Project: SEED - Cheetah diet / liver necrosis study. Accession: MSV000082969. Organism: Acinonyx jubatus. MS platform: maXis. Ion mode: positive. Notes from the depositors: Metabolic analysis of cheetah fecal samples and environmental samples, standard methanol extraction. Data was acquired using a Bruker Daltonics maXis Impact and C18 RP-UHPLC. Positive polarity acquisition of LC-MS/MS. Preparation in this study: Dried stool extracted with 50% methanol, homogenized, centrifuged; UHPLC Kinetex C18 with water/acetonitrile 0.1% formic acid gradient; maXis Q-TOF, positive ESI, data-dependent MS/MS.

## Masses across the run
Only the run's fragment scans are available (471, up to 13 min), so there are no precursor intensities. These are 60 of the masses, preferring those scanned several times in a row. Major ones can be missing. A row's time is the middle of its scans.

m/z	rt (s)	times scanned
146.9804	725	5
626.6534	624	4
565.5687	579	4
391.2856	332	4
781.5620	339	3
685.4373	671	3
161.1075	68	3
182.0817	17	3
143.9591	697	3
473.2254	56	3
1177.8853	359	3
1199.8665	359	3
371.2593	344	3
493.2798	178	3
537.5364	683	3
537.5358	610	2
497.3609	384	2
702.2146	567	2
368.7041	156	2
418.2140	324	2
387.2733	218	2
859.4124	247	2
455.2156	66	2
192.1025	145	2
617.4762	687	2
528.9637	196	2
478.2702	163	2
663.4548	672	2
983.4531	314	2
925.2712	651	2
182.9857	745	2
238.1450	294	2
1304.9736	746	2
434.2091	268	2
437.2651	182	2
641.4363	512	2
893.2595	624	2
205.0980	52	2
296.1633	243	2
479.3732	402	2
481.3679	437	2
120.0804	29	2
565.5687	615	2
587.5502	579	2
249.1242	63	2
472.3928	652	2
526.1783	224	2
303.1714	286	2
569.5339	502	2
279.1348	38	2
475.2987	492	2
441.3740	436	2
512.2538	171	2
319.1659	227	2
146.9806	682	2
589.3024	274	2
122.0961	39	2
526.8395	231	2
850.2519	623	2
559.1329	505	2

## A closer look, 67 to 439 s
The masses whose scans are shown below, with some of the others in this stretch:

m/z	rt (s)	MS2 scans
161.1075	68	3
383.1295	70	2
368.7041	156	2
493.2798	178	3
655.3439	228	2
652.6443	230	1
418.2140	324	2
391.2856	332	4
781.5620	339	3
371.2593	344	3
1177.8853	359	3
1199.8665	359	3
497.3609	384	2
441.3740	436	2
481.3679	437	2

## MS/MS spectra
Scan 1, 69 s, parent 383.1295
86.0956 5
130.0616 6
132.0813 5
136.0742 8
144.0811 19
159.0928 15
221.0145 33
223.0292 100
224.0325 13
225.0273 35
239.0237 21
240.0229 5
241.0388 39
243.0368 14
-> By mass alone: 144.0811 C10H10N+, 86.0956 C5H12N+. Formula: undetermined. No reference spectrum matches.

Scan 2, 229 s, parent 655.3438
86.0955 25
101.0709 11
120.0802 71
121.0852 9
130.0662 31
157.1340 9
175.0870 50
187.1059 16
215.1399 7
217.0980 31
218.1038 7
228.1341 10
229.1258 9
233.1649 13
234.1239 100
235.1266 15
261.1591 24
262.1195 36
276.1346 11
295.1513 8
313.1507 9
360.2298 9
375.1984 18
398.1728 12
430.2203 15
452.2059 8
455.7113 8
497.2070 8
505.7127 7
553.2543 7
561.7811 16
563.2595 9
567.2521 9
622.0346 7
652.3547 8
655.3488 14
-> Likely formula C33H46N6O8 ([M+H]+, ion C33H47N6O8+). Class: Carboxylic acids and derivatives. A better scan would help confirm this.
Assigned peaks:
  655.3488: C33H47N6O8+ precursor
  497.2070: C30H29N2O5+
  452.2059: C26H30NO6+
  375.1984: C14H27N6O6+
  313.1507: C13H21N4O5+
  276.1346: C14H18N3O3+
  261.1591: C15H21N2O2+
  234.1239: C12H16N3O2+
  233.1649: C14H21N2O+
  228.1341: C10H18N3O3+
  217.0980: C12H13N2O2+
  215.1399: C10H19N2O3+
  175.0870: C10H11N2O+
  157.1340: C8H17N2O+
  120.0802: C8H10N+
  101.0709: C4H9N2O+
  86.0955: C5H12N+
Structure candidates for C33H46N6O8 [M+H]+, most likely first:
  CCC(C)C(NC(=O)C(NC(=O)C(CCC(N)=O)NC(=O)C(N)Cc1ccccc1)C(C)O)C(=O)NC(Cc1ccccc1)C(=O)O (in silico): 0.12
  CC(C)CC(NC(=O)C(NC(=O)C(CCC(N)=O)NC(=O)C(N)Cc1ccccc1)C(C)O)C(=O)NC(Cc1ccccc1)C(=O)O (in silico): 0.07
  not listed: 0.81

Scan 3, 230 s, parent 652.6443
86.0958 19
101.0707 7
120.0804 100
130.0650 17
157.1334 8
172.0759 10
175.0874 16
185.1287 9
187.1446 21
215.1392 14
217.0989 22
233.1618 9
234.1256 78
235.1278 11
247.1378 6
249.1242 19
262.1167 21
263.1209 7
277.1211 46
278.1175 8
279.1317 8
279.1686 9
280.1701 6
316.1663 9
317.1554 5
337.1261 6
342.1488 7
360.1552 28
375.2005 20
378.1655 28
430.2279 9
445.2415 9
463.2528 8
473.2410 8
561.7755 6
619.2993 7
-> By mass alone: 130.0650 C9H8N+, 120.0804 C8H10N+, 101.0707 C4H9N2O+, 86.0958 C5H12N+. Possible markers: 130.0650 (indole methylene), 120.0804 (phenylalanine immonium), 86.0958 (leucine or isoleucine immonium). Formula: undetermined. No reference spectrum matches.

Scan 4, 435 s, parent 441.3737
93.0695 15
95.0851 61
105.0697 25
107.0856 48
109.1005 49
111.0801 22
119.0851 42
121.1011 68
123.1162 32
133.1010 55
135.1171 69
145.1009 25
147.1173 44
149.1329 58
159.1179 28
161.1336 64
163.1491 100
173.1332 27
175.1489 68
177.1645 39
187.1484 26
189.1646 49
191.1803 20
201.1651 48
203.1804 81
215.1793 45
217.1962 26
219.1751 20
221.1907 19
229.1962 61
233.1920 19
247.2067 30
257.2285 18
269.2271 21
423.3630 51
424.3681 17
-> The ion is C30H49O2+. Class: Prenol lipids.
Assigned peaks:
  423.3630: C30H47O+ (loss of H2O)
  269.2271: C20H29+ (loss of C10H20O2)
  247.2067: C17H27O+ (loss of C13H22O)
  221.1907: C15H25O+
  219.1751: C15H23O+
  215.1793: C16H23+
  203.1804: C15H23+
  191.1803: C14H23+
  189.1646: C14H21+
  187.1484: C14H19+
  177.1645: C13H21+
  175.1489: C13H19+
  173.1332: C13H17+
  149.1329: C11H17+
  147.1173: C11H15+
  145.1009: C11H13+
  135.1171: C10H15+
  133.1010: C10H13+
  123.1162: C9H15+
  121.1011: C9H13+
  119.0851: C9H11+
  111.0801: C7H11O+
  109.1005: C8H13+
  107.0856: C8H11+
  105.0697: C8H9+
  95.0851: C7H11+
  93.0695: C7H9+

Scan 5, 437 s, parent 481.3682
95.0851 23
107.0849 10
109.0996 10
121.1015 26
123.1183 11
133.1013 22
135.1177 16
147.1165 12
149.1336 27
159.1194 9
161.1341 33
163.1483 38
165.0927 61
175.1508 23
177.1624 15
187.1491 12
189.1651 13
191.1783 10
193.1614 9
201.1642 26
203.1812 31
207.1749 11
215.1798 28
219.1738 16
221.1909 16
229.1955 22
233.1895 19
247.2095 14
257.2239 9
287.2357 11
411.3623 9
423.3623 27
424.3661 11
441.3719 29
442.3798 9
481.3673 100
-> Likely formula C30H50O3 ([M+Na]+, ion C30H50NaO3+).
Assigned peaks:
  481.3673: C30H50NaO3+ precursor
  423.3623: C30H47O+
  411.3623: C29H47O+ (loss of CH3NaO2)
  233.1895: C16H25O+
  229.1955: C17H25+
  221.1909: C15H25O+
  219.1738: C15H23O+
  215.1798: C16H23+
  207.1749: C14H23O+
  201.1642: C15H21+
  191.1783: C14H23+
  163.1483: C12H19+
  147.1165: C11H15+
  133.1013: C10H13+
  121.1015: C9H13+
  107.0849: C8H11+
  95.0851: C7H11+

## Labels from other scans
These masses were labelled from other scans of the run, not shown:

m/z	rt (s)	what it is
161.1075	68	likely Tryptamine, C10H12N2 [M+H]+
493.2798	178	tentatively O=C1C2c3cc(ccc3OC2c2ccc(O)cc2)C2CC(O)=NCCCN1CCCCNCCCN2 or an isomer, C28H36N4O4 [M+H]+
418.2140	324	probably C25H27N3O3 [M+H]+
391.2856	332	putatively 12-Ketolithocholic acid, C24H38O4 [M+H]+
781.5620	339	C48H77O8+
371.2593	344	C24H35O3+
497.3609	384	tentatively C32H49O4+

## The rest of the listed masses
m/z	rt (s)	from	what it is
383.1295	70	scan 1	unlabelled
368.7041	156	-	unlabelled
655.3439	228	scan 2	probably C33H46N6O8 [M+H]+
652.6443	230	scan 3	unlabelled
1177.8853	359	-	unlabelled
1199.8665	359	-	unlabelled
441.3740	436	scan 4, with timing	probably [M+H-H2O]+ of the molecule that gives 481.3679 (C30H50O3)
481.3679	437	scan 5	probably C30H50O3 [M+Na]+

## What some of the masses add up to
- At 437 s, 2 masses probably come from one molecule, C30H50O3: 481.3679 [M+Na]+ and 441.3740 [M+H-H2O]+.